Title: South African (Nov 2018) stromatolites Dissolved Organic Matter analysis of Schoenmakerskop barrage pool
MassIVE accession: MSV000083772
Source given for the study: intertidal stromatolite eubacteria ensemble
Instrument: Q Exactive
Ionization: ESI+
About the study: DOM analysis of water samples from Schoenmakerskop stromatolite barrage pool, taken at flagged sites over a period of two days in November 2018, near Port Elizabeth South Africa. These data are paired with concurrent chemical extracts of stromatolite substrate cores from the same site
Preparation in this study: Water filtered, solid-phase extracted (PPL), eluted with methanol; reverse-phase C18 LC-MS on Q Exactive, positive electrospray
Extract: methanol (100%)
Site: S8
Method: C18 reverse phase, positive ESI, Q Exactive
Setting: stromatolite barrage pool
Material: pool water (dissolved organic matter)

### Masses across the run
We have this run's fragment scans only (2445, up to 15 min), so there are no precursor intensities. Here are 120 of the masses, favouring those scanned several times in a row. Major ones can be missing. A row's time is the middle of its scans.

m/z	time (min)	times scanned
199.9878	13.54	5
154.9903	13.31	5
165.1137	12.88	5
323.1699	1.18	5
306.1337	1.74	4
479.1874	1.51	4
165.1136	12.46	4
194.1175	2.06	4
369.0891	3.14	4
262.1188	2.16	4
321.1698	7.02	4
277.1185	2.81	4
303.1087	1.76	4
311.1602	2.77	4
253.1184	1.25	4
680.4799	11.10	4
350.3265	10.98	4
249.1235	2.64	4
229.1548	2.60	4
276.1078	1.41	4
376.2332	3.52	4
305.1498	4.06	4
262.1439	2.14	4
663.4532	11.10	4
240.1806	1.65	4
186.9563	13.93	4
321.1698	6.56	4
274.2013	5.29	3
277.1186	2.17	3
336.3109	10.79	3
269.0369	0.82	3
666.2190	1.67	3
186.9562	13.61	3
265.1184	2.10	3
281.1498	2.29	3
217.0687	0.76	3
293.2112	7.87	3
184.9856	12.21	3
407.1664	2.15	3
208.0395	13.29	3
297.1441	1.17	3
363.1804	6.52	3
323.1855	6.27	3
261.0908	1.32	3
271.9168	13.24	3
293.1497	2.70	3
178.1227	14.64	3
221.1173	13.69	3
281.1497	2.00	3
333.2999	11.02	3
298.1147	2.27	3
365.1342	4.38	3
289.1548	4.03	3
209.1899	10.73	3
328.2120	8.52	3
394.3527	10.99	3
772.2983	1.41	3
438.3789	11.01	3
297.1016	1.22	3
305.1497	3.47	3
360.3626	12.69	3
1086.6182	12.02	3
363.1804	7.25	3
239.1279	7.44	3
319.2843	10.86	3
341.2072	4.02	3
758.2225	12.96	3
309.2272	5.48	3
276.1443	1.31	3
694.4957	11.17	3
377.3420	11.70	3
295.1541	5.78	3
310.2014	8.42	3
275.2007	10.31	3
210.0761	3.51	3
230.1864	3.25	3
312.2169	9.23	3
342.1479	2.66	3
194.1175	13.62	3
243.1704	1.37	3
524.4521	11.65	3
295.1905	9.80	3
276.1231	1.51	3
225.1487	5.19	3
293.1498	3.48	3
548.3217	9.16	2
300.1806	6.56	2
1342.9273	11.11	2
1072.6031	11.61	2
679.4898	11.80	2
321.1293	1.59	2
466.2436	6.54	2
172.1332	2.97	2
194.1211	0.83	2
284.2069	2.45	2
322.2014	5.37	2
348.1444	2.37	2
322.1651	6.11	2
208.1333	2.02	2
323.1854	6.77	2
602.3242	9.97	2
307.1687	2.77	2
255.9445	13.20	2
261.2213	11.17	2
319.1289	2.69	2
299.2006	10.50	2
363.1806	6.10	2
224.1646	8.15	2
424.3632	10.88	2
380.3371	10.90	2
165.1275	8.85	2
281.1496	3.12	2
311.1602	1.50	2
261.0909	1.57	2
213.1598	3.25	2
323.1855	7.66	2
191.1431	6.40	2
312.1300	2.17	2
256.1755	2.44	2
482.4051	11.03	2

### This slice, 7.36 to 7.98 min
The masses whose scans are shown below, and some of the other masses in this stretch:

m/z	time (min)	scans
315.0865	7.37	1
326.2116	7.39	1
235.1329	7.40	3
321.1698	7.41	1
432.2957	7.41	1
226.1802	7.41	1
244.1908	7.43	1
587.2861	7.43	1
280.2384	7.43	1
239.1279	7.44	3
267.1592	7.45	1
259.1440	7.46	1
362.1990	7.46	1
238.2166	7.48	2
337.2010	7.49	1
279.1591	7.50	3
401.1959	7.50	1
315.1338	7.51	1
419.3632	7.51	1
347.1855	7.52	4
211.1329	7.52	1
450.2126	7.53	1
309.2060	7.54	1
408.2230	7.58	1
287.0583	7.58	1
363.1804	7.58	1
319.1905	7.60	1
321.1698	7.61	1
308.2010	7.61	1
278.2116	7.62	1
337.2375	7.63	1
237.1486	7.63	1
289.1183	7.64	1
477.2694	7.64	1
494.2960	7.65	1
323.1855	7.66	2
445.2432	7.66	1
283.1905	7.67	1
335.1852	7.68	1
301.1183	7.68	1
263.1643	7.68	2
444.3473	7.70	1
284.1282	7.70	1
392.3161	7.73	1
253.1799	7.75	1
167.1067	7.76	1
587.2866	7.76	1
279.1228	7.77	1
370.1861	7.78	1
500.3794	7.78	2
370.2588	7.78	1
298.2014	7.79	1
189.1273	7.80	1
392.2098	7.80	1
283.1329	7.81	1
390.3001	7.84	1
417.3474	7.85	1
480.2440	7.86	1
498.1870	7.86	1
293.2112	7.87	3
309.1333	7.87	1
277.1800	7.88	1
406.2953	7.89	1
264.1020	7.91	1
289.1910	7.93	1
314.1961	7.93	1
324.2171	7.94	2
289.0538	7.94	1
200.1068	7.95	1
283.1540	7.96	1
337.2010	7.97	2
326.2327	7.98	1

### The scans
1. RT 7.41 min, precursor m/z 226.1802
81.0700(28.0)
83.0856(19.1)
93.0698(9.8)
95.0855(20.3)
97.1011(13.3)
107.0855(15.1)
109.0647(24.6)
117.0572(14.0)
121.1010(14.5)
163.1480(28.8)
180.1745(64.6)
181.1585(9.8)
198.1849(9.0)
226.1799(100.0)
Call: The ion is C13H24NO2+. Possibly formed in the source.
Assigned peaks:
- 81.0700: C6H9+ loss of C7H15NO2
- 83.0856: C6H11+ loss of C7H13NO2
- 93.0698: C7H9+ loss of C6H15NO2
- 95.0855: C7H11+ loss of C6H13NO2
- 97.1011: C7H13+ loss of C6H11NO2
- 107.0855: C8H11+ loss of C5H13NO2
- 109.0647: C7H9O+ loss of C6H15NO
- 163.1480: C12H19+ loss of CH5NO2
- 180.1745: C12H22N+ loss of CH2O2
- 181.1585: C12H21O+ loss of CH3NO
- 198.1849: C12H24NO+ loss of CO
- 226.1799: precursor

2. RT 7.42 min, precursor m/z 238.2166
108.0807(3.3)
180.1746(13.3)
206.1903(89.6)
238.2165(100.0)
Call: The ion is C15H28NO+.
Assigned peaks:
- 180.1746: C12H22N+ loss of C3H6O
- 206.1903: C14H24N+ loss of CH4O
- 238.2165: precursor

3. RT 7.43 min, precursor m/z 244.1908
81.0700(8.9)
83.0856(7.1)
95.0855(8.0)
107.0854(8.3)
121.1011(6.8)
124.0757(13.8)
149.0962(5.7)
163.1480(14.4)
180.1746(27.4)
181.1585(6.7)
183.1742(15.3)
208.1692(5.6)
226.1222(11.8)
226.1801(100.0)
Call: C13H26NO3+; most likely C13H25NO3 as [M+H]+. No structure assigned. Class: Fatty Acyls.
Ranked candidates for C13H25NO3 [M+H]+:
- 13-amino-13-oxotridecanoic acid, NC(=O)CCCCCCCCCCCC(=O)O (in silico) 0.21
- not listed 0.79
Assigned peaks:
- 81.0700: C6H9+ loss of C7H17NO3
- 83.0856: C6H11+ loss of C7H15NO3
- 95.0855: C7H11+ loss of C6H15NO3
- 107.0854: C8H11+
- 124.0757: C7H10NO+
- 149.0962: C10H13O+
- 163.1480: C12H19+
- 180.1746: C12H22N+ loss of CH2O2 + H2O
- 181.1585: C12H21O+ loss of CH5NO2
- 183.1742: C12H23O+ loss of CH3NO2
- 208.1692: C13H22NO+ loss of 2 H2O
- 226.1801: C13H24NO2+ loss of H2O

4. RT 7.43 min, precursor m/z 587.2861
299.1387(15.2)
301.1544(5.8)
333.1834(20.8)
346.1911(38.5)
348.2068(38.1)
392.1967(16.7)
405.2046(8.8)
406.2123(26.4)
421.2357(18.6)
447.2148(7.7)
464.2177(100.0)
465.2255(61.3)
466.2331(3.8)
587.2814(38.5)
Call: C33H39N4O6+; most likely C33H38N4O6 as [M+H]+. No structure assigned.
Ranked candidates for C33H38N4O6 [M+H]+:
- C=CC1=C(C)C(Cc2[nH]c(C=c3[nH]c(=CC4=NC(=O)C(C)C4=CC)c(C)c3CCC(=O)O)c(CCC(=O)O)c2C)NC1=O 0.46
- not listed 0.54
Assigned peaks:
- 299.1387: C17H19N2O3+
- 301.1544: C17H21N2O3+
- 333.1834: C21H23N3O+•
- 346.1911: C22H24N3O+
- 348.2068: C22H26N3O+
- 392.1967: C23H26N3O3+ loss of C10H13NO3
- 406.2123: C24H28N3O3+ loss of C9H11NO3
- 464.2177: C26H30N3O5+ loss of C7H9NO
- 587.2814: precursor

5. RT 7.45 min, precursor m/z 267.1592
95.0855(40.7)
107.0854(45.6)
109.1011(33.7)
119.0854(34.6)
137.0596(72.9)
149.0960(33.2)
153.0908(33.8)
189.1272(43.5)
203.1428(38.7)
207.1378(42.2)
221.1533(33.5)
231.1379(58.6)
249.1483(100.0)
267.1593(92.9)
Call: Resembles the [M+H]+ spectrum of parthenolide (C=C1C(=O)OC2C1CCC(C)=CCCC1(C)OC21, m/z 249.1485); the precursor differs by +H2O. 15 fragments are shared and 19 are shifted. Ion formula C15H23O4+. The link is tentative.
Assigned peaks:
- 95.0855: C7H11+ loss of C8H12O4
- 107.0854: C8H11+ loss of C7H12O4
- 109.1011: C8H13+ loss of C7H10O4
- 119.0854: C9H11+ loss of C6H12O4
- 137.0596: C8H9O2+ loss of C7H14O2
- 149.0960: C10H13O+ loss of C5H10O3
- 189.1272: C13H17O+ loss of C2H6O3
- 203.1428: C14H19O+ loss of CH2O2 + H2O
- 207.1378: C13H19O2+ loss of C2H4O2
- 221.1533: C14H21O2+ loss of CH2O2
- 231.1379: C15H19O2+ loss of 2 H2O
- 249.1483: C15H21O3+ loss of H2O
- 267.1593: precursor

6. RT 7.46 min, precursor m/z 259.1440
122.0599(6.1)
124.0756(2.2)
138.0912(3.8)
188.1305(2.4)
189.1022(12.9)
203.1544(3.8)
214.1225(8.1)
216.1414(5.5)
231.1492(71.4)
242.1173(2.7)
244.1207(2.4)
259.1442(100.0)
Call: C15H19N2O2+; most likely C15H18N2O2 as [M+H]+. No structure assigned.
Assigned peaks:
- 122.0599: C7H8NO+ loss of C8H11NO
- 138.0912: C8H12NO+ loss of C7H7NO
- 189.1022: C11H13N2O+ loss of C4H6O
- 203.1544: C13H19N2+ loss of C2O2
- 214.1225: C14H16NO+ loss of CH3NO
- 231.1492: C14H19N2O+ loss of CO
- 259.1442: precursor

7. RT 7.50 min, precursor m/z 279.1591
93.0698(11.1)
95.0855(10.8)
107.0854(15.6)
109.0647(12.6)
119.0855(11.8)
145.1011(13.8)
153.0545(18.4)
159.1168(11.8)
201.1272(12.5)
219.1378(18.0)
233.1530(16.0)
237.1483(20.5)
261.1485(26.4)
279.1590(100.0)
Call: The ion is C16H23O4+.
Assigned peaks:
- 93.0698: C7H9+ loss of C9H14O4
- 95.0855: C7H11+ loss of C9H12O4
- 107.0854: C8H11+ loss of C8H12O4
- 109.0647: C7H9O+ loss of C9H14O3
- 119.0855: C9H11+ loss of C7H12O4
- 145.1011: C11H13+ loss of C5H10O4
- 153.0545: C8H9O3+ loss of C8H14O
- 159.1168: C12H15+ loss of C4H8O4
- 201.1272: C14H17O+ loss of C2H6O3
- 219.1378: C14H19O2+ loss of C2H4O2
- 233.1530: C15H21O2+ loss of CH2O2
- 237.1483: C14H21O3+ loss of C2H2O
- 261.1485: C16H21O3+ loss of H2O
- 279.1590: precursor

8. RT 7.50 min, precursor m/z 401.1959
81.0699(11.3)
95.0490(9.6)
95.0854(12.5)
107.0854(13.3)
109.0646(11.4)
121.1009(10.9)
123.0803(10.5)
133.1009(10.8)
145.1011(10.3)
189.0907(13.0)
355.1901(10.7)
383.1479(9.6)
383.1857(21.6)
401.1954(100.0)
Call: The ion is C23H29O6+.
Assigned peaks:
- 81.0699: C6H9+
- 95.0490: C6H7O+
- 95.0854: C7H11+
- 107.0854: C8H11+
- 109.0646: C7H9O+
- 123.0803: C8H11O+
- 145.1011: C11H13+
- 189.0907: C12H13O2+
- 355.1901: C22H27O4+ loss of CH2O2
- 383.1857: C23H27O5+ loss of H2O
- 401.1954: precursor

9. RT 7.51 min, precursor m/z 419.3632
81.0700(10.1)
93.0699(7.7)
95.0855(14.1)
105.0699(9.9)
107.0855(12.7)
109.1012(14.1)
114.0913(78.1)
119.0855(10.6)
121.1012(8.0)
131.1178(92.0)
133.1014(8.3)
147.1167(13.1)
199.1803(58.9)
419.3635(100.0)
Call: C26H47N2O2+; most likely C26H46N2O2 as [M+H]+. No structure assigned.
Assigned peaks:
- 81.0700: C6H9+
- 93.0699: C7H9+
- 95.0855: C7H11+
- 105.0699: C8H9+
- 107.0855: C8H11+
- 109.1012: C8H13+
- 114.0913: C6H12NO+
- 119.0855: C9H11+
- 131.1178: C6H15N2O+
- 147.1167: C11H15+
- 199.1803: C11H23N2O+
- 419.3635: precursor

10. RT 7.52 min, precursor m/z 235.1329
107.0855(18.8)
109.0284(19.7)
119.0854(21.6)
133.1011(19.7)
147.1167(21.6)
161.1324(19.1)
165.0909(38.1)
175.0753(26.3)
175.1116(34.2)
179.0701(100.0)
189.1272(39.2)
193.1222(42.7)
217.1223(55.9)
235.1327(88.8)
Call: The ion is C14H19O3+.
Assigned peaks:
- 107.0855: C8H11+ loss of C6H8O3
- 109.0284: C6H5O2+ loss of C8H14O
- 119.0854: C9H11+ loss of C5H8O3
- 147.1167: C11H15+ loss of C3H4O3
- 161.1324: C12H17+ loss of C2H2O3
- 165.0909: C10H13O2+ loss of C4H6O
- 175.0753: C11H11O2+ loss of C3H8O
- 175.1116: C12H15O+ loss of C2H4O2
- 179.0701: C10H11O3+ loss of C4H8
- 189.1272: C13H17O+ loss of CH2O2
- 193.1222: C12H17O2+ loss of C2H2O
- 217.1223: C14H17O2+ loss of H2O
- 235.1327: precursor

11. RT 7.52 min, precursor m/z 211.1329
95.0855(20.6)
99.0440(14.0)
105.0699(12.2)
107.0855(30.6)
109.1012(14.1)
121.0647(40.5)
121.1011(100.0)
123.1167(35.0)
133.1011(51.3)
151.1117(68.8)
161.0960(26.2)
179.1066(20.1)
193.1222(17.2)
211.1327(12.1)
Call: Level 3: related to the [M+H]+ ion of Walleminone, C=C1CC(O)C(O)C(C)C(=O)CC2C1CC2(C)C, with -C3H6 (-42.0470 Da). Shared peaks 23, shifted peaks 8. Formula C12H18O3, [M+H]+. The link is tentative.
Assigned peaks:
- 95.0855: C7H11+ loss of C5H8O3
- 99.0440: C5H7O2+ loss of C7H12O
- 105.0699: C8H9+ loss of C4H10O3
- 107.0855: C8H11+ loss of C4H8O3
- 109.1012: C8H13+ loss of C4H6O3
- 121.0647: C8H9O+ loss of C4H10O2
- 123.1167: C9H15+ loss of C3H4O3
- 151.1117: C10H15O+ loss of C2H4O2
- 161.0960: C11H13O+
- 179.1066: C11H15O2+ loss of CH4O
- 193.1222: C12H17O2+ loss of H2O
- 211.1327: precursor

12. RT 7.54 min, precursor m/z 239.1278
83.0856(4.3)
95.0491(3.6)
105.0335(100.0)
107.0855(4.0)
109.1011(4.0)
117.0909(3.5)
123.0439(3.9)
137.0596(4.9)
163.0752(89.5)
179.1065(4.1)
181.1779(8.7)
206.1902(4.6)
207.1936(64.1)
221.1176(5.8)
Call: C13H19O4+; most likely C13H18O4 as [M+H]+. No structure assigned.
Ranked candidates for C13H18O4 [M+H]+:
- 1-(2-hydroxypropoxy)propan-2-yl benzoate, CC(O)COCC(C)OC(=O)c1ccccc1 0.06
- 2-(2-hydroxypropoxy)propyl benzoate, CC(O)COC(C)COC(=O)c1ccccc1 0.03
- 3-(3-hydroxypropoxy)propyl benzoate, O=C(OCCCOCCCO)c1ccccc1 0.03
- not listed 0.88
Assigned peaks:
- 83.0856: C6H11+ loss of C7H8O4
- 105.0335: C7H5O+ loss of C6H14O3
- 107.0855: C8H11+ loss of C5H8O4
- 109.1011: C8H13+ loss of C5H6O4
- 137.0596: C8H9O2+ loss of C5H10O2
- 163.0752: C10H11O2+ loss of C3H8O2
- 179.1065: C11H15O2+ loss of C2H4O2
- 221.1176: C13H17O3+ loss of H2O

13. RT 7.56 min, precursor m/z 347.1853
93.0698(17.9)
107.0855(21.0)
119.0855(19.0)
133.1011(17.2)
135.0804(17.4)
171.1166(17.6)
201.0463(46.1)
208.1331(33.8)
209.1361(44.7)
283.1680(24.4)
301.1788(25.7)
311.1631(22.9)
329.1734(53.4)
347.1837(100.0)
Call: The ion is C20H27O5+.
Assigned peaks:
- 93.0698: C7H9+
- 107.0855: C8H11+
- 119.0855: C9H11+
- 135.0804: C9H11O+
- 171.1166: C13H15+ loss of C7H12O5
- 301.1788: C19H25O3+ loss of CH2O2
- 311.1631: C20H23O3+ loss of 2 H2O
- 329.1734: C20H25O4+ loss of H2O
- 347.1837: precursor

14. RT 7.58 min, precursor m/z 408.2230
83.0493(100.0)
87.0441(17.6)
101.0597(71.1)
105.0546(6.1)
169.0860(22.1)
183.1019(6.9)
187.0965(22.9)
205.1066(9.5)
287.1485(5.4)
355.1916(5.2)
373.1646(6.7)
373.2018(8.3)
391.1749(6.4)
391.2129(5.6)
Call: C18H34NO9+; most likely C18H30O9 as [M+NH4]+. No structure assigned.
Assigned peaks:
- 83.0493: C5H7O+
- 87.0441: C4H7O2+
- 101.0597: C5H9O2+
- 105.0546: C4H9O3+
- 169.0860: C9H13O3+
- 183.1019: C10H15O3+
- 187.0965: C9H15O4+
- 205.1066: C9H17O5+
- 287.1485: C14H23O6+ loss of C4H11NO3

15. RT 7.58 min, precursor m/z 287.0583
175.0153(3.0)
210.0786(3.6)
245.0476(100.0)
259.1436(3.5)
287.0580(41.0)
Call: The ion is C15H12ClN2O2+.
Assigned peaks:
- 245.0476: C13H10ClN2O+ loss of C2H2O
- 287.0580: precursor

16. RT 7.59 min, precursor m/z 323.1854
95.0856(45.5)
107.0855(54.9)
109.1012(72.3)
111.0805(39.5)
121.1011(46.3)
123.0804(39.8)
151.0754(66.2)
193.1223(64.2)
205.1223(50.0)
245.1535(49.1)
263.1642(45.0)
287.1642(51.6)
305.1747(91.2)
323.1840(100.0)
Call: The ion is C18H27O5+.
Assigned peaks:
- 95.0856: C7H11+
- 107.0855: C8H11+
- 109.1012: C8H13+
- 111.0805: C7H11O+
- 123.0804: C8H11O+
- 151.0754: C9H11O2+ loss of C9H16O3
- 193.1223: C12H17O2+ loss of C6H10O3
- 205.1223: C13H17O2+ loss of C5H10O3
- 245.1535: C16H21O2+ loss of C2H6O3
- 263.1642: C16H23O3+ loss of C2H4O2
- 287.1642: C18H23O3+ loss of 2 H2O
- 305.1747: C18H25O4+ loss of H2O
- 323.1840: precursor

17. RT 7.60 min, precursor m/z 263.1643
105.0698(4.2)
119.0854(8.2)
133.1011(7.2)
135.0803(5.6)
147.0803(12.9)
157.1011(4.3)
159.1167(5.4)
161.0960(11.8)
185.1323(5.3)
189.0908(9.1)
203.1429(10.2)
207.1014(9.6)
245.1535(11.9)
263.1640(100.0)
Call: The ion is C16H23O3+.
Assigned peaks:
- 105.0698: C8H9+ loss of C8H14O3
- 119.0854: C9H11+ loss of C7H12O3
- 135.0803: C9H11O+ loss of C7H12O2
- 147.0803: C10H11O+ loss of C6H12O2
- 157.1011: C12H13+ loss of C4H10O3
- 159.1167: C12H15+ loss of C4H8O3
- 161.0960: C11H13O+ loss of C5H10O2
- 185.1323: C14H17+ loss of C2H6O3
- 189.0908: C12H13O2+ loss of C4H10O
- 203.1429: C14H19O+ loss of C2H4O2
- 207.1014: C12H15O3+ loss of C4H8
- 245.1535: C16H21O2+ loss of H2O
- 263.1640: precursor

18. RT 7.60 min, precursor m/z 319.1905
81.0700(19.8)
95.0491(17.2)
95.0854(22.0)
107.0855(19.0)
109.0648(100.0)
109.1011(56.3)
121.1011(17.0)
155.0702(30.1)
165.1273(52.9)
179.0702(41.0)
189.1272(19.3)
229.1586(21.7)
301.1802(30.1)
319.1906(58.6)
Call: The ion is C19H27O4+.
Assigned peaks:
- 81.0700: C6H9+
- 95.0491: C6H7O+
- 95.0854: C7H11+
- 107.0855: C8H11+
- 109.0648: C7H9O+
- 109.1011: C8H13+
- 155.0702: C8H11O3+ loss of C11H16O
- 165.1273: C11H17O+ loss of C8H10O3
- 179.0702: C10H11O3+ loss of C9H16O
- 189.1272: C13H17O+ loss of C6H10O3
- 229.1586: C16H21O+ loss of C3H6O3
- 301.1802: C19H25O3+ loss of H2O
- 319.1906: precursor

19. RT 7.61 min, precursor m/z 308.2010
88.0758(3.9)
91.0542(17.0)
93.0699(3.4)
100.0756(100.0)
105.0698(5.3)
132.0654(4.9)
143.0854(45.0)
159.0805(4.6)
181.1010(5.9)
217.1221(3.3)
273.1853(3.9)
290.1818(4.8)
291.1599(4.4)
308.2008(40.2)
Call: The ion is C21H26NO+.
Ranked candidates for C21H27NO2 [M+H-H2O]+:
- CCC(=O)N(C)CC(C)C(O)(Cc1ccccc1)c1ccccc1 0.04
- 3-methyl-4-morpholin-4-yl-1,2-diphenylbutan-2-ol, CC(CN1CCOCC1)C(O)(Cc1ccccc1)c1ccccc1 0.03
- Norpropoxyphene, CCC(=O)OC(Cc1ccccc1)(c1ccccc1)C(C)CNC 0.03
- not listed 0.90
Assigned peaks:
- 91.0542: C7H7+
- 100.0756: C5H10NO+
- 105.0698: C8H9+
- 143.0854: C11H11+ loss of C10H15NO
- 159.0805: C11H11O+ loss of C10H15N
- 181.1010: C14H13+ loss of C7H13NO
- 308.2008: precursor

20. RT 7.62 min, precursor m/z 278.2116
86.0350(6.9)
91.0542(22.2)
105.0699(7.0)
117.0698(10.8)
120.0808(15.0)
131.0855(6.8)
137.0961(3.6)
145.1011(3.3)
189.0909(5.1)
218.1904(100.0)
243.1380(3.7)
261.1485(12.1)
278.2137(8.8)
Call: C17H28NO2+; most likely C17H27NO2 as [M+H]+. No structure assigned.
Ranked candidates for C17H27NO2 [M+H]+:
- CCCCCCC(O)C(Cc1ccccc1)NC(C)=O (in silico) 0.12
- not listed 0.88
Assigned peaks:
- 91.0542: C7H7+ loss of C10H21NO2
- 105.0699: C8H9+ loss of C9H19NO2
- 117.0698: C9H9+ loss of C8H19NO2
- 120.0808: C8H10N+ loss of C9H18O2
- 131.0855: C10H11+ loss of C7H17NO2
- 218.1904: C15H24N+ loss of C2H4O2
- 278.2137: precursor

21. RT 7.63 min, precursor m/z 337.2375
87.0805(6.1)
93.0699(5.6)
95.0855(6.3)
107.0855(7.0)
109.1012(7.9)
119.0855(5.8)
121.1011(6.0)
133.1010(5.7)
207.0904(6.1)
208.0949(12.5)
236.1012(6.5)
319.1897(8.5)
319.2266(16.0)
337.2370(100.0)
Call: The ion is C20H33O4+.
Assigned peaks:
- 87.0805: C5H11O+
- 93.0699: C7H9+
- 95.0855: C7H11+
- 107.0855: C8H11+
- 109.1012: C8H13+
- 119.0855: C9H11+
- 319.2266: C20H31O3+ loss of H2O
- 337.2370: precursor

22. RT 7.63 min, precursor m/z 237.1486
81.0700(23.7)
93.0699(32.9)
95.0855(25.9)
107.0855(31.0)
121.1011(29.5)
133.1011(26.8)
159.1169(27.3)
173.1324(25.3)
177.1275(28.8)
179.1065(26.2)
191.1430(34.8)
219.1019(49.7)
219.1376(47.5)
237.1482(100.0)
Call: C14H21O3+; most likely C14H20O3 as [M+H]+. No structure assigned. This scan alone may not settle the call.
Ranked candidates for C14H20O3 [M+H]+:
- CC(=O)C=C(C)C12OOC(C=C1C)CC2(C)C 0.18
- CC(=O)C=C(C)C12OC1(C)C1OC1CC2(C)C 0.05
- not listed 0.77
Assigned peaks:
- 81.0700: C6H9+ loss of C8H12O3
- 93.0699: C7H9+ loss of C7H12O3
- 95.0855: C7H11+ loss of C7H10O3
- 107.0855: C8H11+ loss of C6H10O3
- 159.1169: C12H15+ loss of C2H6O3
- 173.1324: C13H17+ loss of CH2O2 + H2O
- 177.1275: C12H17O+ loss of C2H4O2
- 179.1065: C11H15O2+ loss of C3H6O
- 191.1430: C13H19O+ loss of CH2O2
- 219.1376: C14H19O2+ loss of H2O
- 237.1482: precursor

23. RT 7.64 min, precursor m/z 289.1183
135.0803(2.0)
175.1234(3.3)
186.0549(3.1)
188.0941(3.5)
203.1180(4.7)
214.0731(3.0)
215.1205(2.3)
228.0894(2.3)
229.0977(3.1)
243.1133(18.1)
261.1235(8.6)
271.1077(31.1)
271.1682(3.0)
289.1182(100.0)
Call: C15H17N2O4+; most likely C15H16N2O4 as [M+H]+. No structure assigned.
Assigned peaks:
- 135.0803: C9H11O+ loss of C6H6N2O3
- 175.1234: C11H15N2+ loss of C4H2O4
- 186.0549: C11H8NO2+ loss of C4H9NO2
- 188.0941: C11H12N2O+•
- 203.1180: C12H15N2O+ loss of C3H2O3
- 229.0977: C13H13N2O2+ loss of C2H4O2
- 243.1133: C14H15N2O2+ loss of CH2O2
- 261.1235: C14H17N2O3+ loss of CO
- 271.1077: C15H15N2O3+ loss of H2O
- 289.1182: precursor

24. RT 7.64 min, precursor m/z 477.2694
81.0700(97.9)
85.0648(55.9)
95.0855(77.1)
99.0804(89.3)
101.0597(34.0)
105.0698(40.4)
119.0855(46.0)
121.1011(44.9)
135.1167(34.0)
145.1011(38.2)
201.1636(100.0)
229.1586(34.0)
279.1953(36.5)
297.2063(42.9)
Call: C23H41O10+; most likely C23H40O10 as [M+H]+. No structure assigned.
Assigned peaks:
- 81.0700: C6H9+
- 85.0648: C5H9O+
- 95.0855: C7H11+
- 99.0804: C6H11O+
- 101.0597: C5H9O2+
- 105.0698: C8H9+
- 119.0855: C9H11+
- 135.1167: C10H15+
- 145.1011: C11H13+
- 201.1636: C15H21+
- 229.1586: C16H21O+
- 279.1953: C17H27O3+ loss of C6H14O7
- 297.2063: C17H29O4+ loss of C6H12O6

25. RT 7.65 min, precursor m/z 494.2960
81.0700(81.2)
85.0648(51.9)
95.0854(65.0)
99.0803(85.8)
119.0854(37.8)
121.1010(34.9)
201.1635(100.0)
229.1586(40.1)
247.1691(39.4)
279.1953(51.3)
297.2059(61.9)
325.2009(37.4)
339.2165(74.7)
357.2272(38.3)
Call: Appears at about the same time as scan 24, and together they fit one molecule, C23H40O10, as [M+H]+ there and [M+NH4]+ here. So this ion is probably C23H44NO10+.
Assigned peaks:
- 81.0700: C6H9+
- 85.0648: C5H9O+
- 95.0854: C7H11+
- 99.0803: C6H11O+
- 119.0854: C9H11+
- 201.1635: C15H21+
- 229.1586: C16H21O+
- 247.1691: C16H23O2+
- 297.2059: C17H29O4+ loss of C6H15NO6
- 357.2272: C19H33O6+ loss of C4H11NO4

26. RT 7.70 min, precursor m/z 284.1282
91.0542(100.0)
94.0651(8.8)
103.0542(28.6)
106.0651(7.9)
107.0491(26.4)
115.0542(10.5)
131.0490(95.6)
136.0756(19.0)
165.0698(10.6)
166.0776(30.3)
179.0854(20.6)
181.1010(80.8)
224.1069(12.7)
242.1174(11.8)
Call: C17H18NO3+; most likely C17H17NO3 as [M+H]+. No structure assigned.
Assigned peaks:
- 91.0542: C7H7+ loss of C10H11NO3
- 94.0651: C6H8N+ loss of C11H10O3
- 103.0542: C8H7+ loss of C9H11NO3
- 106.0651: C7H8N+ loss of C10H10O3
- 107.0491: C7H7O+ loss of C10H11NO2
- 115.0542: C9H7+ loss of C8H11NO3
- 131.0490: C9H7O+ loss of C8H11NO2
- 136.0756: C8H10NO+ loss of C9H8O2
- 165.0698: C13H9+ loss of C4H9NO3
- 166.0776: C13H10+•
- 179.0854: C14H11+ loss of C3H7NO3
- 181.1010: C14H13+ loss of C3H5NO3
- 224.1069: C15H14NO+ loss of C2H4O2
- 242.1174: C15H16NO2+ loss of C2H2O

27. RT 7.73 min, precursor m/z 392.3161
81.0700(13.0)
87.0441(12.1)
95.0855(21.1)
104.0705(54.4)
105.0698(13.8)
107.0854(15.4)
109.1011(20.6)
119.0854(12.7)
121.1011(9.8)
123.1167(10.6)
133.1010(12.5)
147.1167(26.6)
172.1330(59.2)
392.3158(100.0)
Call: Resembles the [M+H]+ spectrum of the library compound (CC(NCCCC(=O)O)C1CCC2C3CCC4CC(O)CCC4(C)C3CCC12C, m/z 406.3316); the precursor differs by -CH2. 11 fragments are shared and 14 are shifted. Likely C24H41NO3, observed as [M+H]+. The scaffold is a hypothesis.
Assigned peaks:
- 81.0700: C6H9+
- 87.0441: C4H7O2+
- 95.0855: C7H11+
- 104.0705: C4H10NO2+
- 105.0698: C8H9+
- 107.0854: C8H11+
- 109.1011: C8H13+
- 119.0854: C9H11+
- 123.1167: C9H15+
- 147.1167: C11H15+
- 392.3158: precursor

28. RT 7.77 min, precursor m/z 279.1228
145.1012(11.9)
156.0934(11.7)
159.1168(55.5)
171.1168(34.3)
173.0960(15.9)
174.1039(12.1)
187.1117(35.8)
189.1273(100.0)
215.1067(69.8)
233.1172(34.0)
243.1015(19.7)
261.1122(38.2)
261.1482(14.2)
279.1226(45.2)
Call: The ion is C15H19O5+.
Assigned peaks:
- 145.1012: C11H13+ loss of C4H6O5
- 156.0934: C12H12+•
- 159.1168: C12H15+ loss of C3H4O5
- 171.1168: C13H15+ loss of C2H4O5
- 173.0960: C12H13O+ loss of C3H6O4
- 174.1039: C12H14O+•
- 187.1117: C13H15O+ loss of C2H4O4
- 189.1273: C13H17O+ loss of C2H2O4
- 215.1067: C14H15O2+ loss of CH2O2 + H2O
- 233.1172: C14H17O3+ loss of CH2O2
- 243.1015: C15H15O3+ loss of 2 H2O
- 261.1122: C15H17O4+ loss of H2O
- 279.1226: precursor

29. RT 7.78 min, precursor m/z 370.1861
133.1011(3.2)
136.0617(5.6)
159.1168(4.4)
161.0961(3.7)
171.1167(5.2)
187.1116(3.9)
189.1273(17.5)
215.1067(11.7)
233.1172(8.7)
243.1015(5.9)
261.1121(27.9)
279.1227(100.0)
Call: C18H28NO7+; most likely C18H24O7 as [M+NH4]+. No structure assigned.
Assigned peaks:
- 159.1168: C12H15+
- 171.1167: C13H15+ loss of C5H13NO7
- 189.1273: C13H17O+ loss of C5H11NO6
- 233.1172: C14H17O3+ loss of C4H11NO4
- 243.1015: C15H15O3+
- 261.1121: C15H17O4+
- 279.1227: C15H19O5+ loss of C3H9NO2

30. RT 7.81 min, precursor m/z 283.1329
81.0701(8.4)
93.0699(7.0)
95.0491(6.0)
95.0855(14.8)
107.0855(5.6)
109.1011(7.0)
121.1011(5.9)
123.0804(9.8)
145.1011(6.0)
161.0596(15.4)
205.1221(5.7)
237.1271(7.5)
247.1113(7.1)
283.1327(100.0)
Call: The ion is C18H19O3+.
Assigned peaks:
- 81.0701: C6H9+
- 93.0699: C7H9+ loss of C11H10O3
- 95.0491: C6H7O+ loss of C12H12O2
- 95.0855: C7H11+ loss of C11H8O3
- 107.0855: C8H11+ loss of C10H8O3
- 109.1011: C8H13+ loss of C10H6O3
- 123.0804: C8H11O+ loss of C10H8O2
- 145.1011: C11H13+ loss of C7H6O3
- 161.0596: C10H9O2+ loss of C8H10O
- 237.1271: C17H17O+ loss of CH2O2
- 247.1113: C18H15O+ loss of 2 H2O
- 283.1327: precursor

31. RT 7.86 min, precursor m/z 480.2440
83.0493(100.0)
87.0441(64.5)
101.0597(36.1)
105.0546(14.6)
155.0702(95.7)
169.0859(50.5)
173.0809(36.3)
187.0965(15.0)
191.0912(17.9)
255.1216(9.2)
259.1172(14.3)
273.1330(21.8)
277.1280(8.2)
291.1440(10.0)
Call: C21H38NO11+; most likely C21H34O11 as [M+NH4]+. No structure assigned.
Assigned peaks:
- 83.0493: C5H7O+
- 87.0441: C4H7O2+
- 101.0597: C5H9O2+
- 105.0546: C4H9O3+
- 155.0702: C8H11O3+
- 169.0859: C9H13O3+
- 173.0809: C8H13O4+
- 187.0965: C9H15O4+
- 191.0912: C8H15O5+
- 255.1216: C13H19O5+
- 259.1172: C12H19O6+
- 273.1330: C13H21O6+
- 277.1280: C12H21O7+
- 291.1440: C13H23O7+ loss of C8H15NO4

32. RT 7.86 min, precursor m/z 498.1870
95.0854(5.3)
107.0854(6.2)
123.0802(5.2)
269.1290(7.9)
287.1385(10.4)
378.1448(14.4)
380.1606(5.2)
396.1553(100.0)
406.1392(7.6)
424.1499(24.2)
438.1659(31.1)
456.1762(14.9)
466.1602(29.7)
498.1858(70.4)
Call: C25H28N3O8+; most likely C25H27N3O8 as [M+H]+. No structure assigned.
Assigned peaks:
- 95.0854: C7H11+
- 107.0854: C8H11+
- 123.0802: C8H11O+
- 269.1290: C16H17N2O2+
- 287.1385: C16H19N2O3+
- 378.1448: C21H20N3O4+ loss of C4H8O4
- 380.1606: C21H22N3O4+ loss of C4H6O4
- 396.1553: C21H22N3O5+ loss of C4H6O3
- 406.1392: C22H20N3O5+ loss of C3H8O3
- 424.1499: C22H22N3O6+ loss of C3H6O2
- 438.1659: C23H24N3O6+ loss of C2H4O2
- 456.1762: C23H26N3O7+ loss of C2H2O
- 466.1602: C24H24N3O7+ loss of CH4O
- 498.1858: precursor

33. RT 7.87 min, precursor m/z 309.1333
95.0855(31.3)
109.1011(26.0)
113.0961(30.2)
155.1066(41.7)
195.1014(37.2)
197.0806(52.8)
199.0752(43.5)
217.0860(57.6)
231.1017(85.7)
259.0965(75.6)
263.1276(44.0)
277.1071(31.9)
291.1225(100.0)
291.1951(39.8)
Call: C16H21O6+; most likely C16H20O6 as [M+H]+. No structure assigned.
Ranked candidates for C16H20O6 [M+H]+:
- COC1=C(OC)C(=O)C(CC=C(C)CCC(=O)O)=C(C)C1=O 0.10
- COC1=C(OC)C(=O)C(CCC2(C)CCC(=O)O2)=C(C)C1=O 0.07
- COCC12C(=O)C(OC)=CC(=O)C1CC=C(C)C2CC(=O)O 0.05
- not listed 0.78
Assigned peaks:
- 95.0855: C7H11+
- 109.1011: C8H13+
- 113.0961: C7H13O+ loss of C9H8O5
- 155.1066: C9H15O2+ loss of C7H6O4
- 195.1014: C11H15O3+ loss of C5H6O3
- 197.0806: C10H13O4+ loss of C6H8O2
- 199.0752: C13H11O2+
- 217.0860: C13H13O3+ loss of C3H8O3
- 231.1017: C14H15O3+ loss of C2H6O3
- 259.0965: C15H15O4+
- 263.1276: C15H19O4+ loss of CH2O2
- 277.1071: C15H17O5+ loss of CH4O
- 291.1225: C16H19O5+ loss of H2O

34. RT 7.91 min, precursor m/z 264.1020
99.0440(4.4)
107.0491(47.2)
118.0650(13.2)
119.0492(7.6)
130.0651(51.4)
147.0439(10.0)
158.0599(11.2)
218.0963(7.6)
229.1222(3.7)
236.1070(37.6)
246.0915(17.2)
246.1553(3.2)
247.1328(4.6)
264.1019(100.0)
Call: C17H14NO2+; most likely C17H13NO2 as [M+H]+. No structure assigned.
Assigned peaks:
- 99.0440: C5H7O2+ loss of C12H7N
- 107.0491: C7H7O+ loss of C10H7NO
- 118.0650: C8H8N+ loss of C9H6O2
- 119.0492: C8H7O+ loss of C9H7NO
- 130.0651: C9H8N+ loss of C8H6O2
- 147.0439: C9H7O2+ loss of C8H7N
- 158.0599: C10H8NO+ loss of C7H6O
- 218.0963: C16H12N+ loss of CH2O2
- 236.1070: C16H14NO+ loss of CO
- 246.0915: C17H12NO+ loss of H2O
- 264.1019: precursor

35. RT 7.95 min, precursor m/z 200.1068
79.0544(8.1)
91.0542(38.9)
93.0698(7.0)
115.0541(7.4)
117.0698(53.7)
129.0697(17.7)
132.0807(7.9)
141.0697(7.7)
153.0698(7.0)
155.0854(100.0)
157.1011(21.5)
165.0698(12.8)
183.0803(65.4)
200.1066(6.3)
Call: The ion is C13H14NO+.
Assigned peaks:
- 79.0544: C6H7+ loss of C7H7NO
- 91.0542: C7H7+ loss of C6H7NO
- 93.0698: C7H9+ loss of C6H5NO
- 115.0541: C9H7+ loss of C4H7NO
- 117.0698: C9H9+ loss of C4H5NO
- 129.0697: C10H9+ loss of C3H5NO
- 132.0807: C9H10N+ loss of C4H4O
- 141.0697: C11H9+ loss of C2H5NO
- 153.0698: C12H9+ loss of CH5NO
- 155.0854: C12H11+ loss of CH3NO
- 157.1011: C12H13+ loss of HNCO
- 165.0698: C13H9+ loss of H2O + NH3
- 183.0803: C13H11O+ loss of NH3
- 200.1066: precursor

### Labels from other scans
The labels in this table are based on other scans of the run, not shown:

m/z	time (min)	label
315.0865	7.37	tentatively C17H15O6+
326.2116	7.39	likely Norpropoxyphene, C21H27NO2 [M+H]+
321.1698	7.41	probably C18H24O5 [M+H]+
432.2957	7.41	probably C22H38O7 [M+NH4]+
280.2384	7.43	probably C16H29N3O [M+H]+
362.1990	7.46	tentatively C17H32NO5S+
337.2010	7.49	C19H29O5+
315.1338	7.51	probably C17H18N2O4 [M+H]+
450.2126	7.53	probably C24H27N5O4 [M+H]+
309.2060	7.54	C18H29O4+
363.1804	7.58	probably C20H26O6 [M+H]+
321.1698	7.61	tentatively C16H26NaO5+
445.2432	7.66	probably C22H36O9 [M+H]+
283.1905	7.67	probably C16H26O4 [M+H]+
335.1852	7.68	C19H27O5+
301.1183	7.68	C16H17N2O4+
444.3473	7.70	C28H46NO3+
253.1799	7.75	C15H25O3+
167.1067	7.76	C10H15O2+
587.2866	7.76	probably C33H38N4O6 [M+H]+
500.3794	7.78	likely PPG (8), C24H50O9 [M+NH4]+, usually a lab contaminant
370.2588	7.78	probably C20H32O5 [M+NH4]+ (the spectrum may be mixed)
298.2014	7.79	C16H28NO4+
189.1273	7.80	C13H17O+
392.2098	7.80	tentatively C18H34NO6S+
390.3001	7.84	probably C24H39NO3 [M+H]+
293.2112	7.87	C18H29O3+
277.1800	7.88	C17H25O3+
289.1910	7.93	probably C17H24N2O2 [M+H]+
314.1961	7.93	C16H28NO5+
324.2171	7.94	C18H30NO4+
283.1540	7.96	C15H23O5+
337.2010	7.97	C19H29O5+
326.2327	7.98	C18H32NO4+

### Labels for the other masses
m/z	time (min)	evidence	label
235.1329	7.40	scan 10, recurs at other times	C14H19O3+ (perhaps background, or a peak's tail)
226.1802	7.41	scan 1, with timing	probably [M+H-H2O]+ of the molecule that gives 244.1908 (C13H25NO3)
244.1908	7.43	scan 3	probably C13H25NO3 [M+H]+
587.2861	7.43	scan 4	probably C33H38N4O6 [M+H]+
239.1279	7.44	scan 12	probably C13H18O4 [M+H]+
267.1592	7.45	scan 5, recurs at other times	C15H23O4+ (perhaps background, or a peak's tail)
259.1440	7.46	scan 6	probably C15H18N2O2 [M+H]+
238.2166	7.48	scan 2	C15H28NO+
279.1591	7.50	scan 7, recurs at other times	C16H23O4+ (perhaps background, or a peak's tail)
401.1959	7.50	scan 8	C23H29O6+
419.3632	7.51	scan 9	probably C26H46N2O2 [M+H]+
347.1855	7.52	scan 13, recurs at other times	C20H27O5+ (perhaps background, or a peak's tail)
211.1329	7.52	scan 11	probably C12H18O3 [M+H]+
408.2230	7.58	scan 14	probably C18H30O9 [M+NH4]+
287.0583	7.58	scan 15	C15H12ClN2O2+
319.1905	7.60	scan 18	C19H27O4+
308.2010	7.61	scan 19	C21H26NO+
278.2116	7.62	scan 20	probably C17H27NO2 [M+H]+
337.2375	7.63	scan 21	C20H33O4+
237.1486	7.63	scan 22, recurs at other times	probably C14H20O3 [M+H]+ (perhaps background, or a peak's tail)
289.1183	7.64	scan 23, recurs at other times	probably C15H16N2O4 [M+H]+ (perhaps background, or a peak's tail)
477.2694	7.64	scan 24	probably C23H40O10 [M+H]+
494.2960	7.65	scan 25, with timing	probably [M+NH4]+ of the molecule that gives 477.2694 (C23H40O10)
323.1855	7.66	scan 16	C18H27O5+
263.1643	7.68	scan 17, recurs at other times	C16H23O3+ (perhaps background, or a peak's tail)
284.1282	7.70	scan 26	probably C17H17NO3 [M+H]+
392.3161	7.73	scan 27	probably C24H41NO3 [M+H]+
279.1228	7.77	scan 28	C15H19O5+
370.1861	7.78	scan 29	probably C18H24O7 [M+NH4]+
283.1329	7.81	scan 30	C18H19O3+
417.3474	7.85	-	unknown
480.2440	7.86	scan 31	probably C21H34O11 [M+NH4]+
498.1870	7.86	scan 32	probably C25H27N3O8 [M+H]+
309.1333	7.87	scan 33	probably C16H20O6 [M+H]+
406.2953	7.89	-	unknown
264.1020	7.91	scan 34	probably C17H13NO2 [M+H]+
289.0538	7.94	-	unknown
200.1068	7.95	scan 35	C13H14NO+

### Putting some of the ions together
- At 7.43 min, 2 masses probably come from one molecule, C13H25NO3: 244.1908 [M+H]+ and 226.1802 [M+H-H2O]+.
- At 7.64 min, 2 masses probably come from one molecule, C23H40O10: 477.2694 [M+H]+ and 494.2960 [M+NH4]+.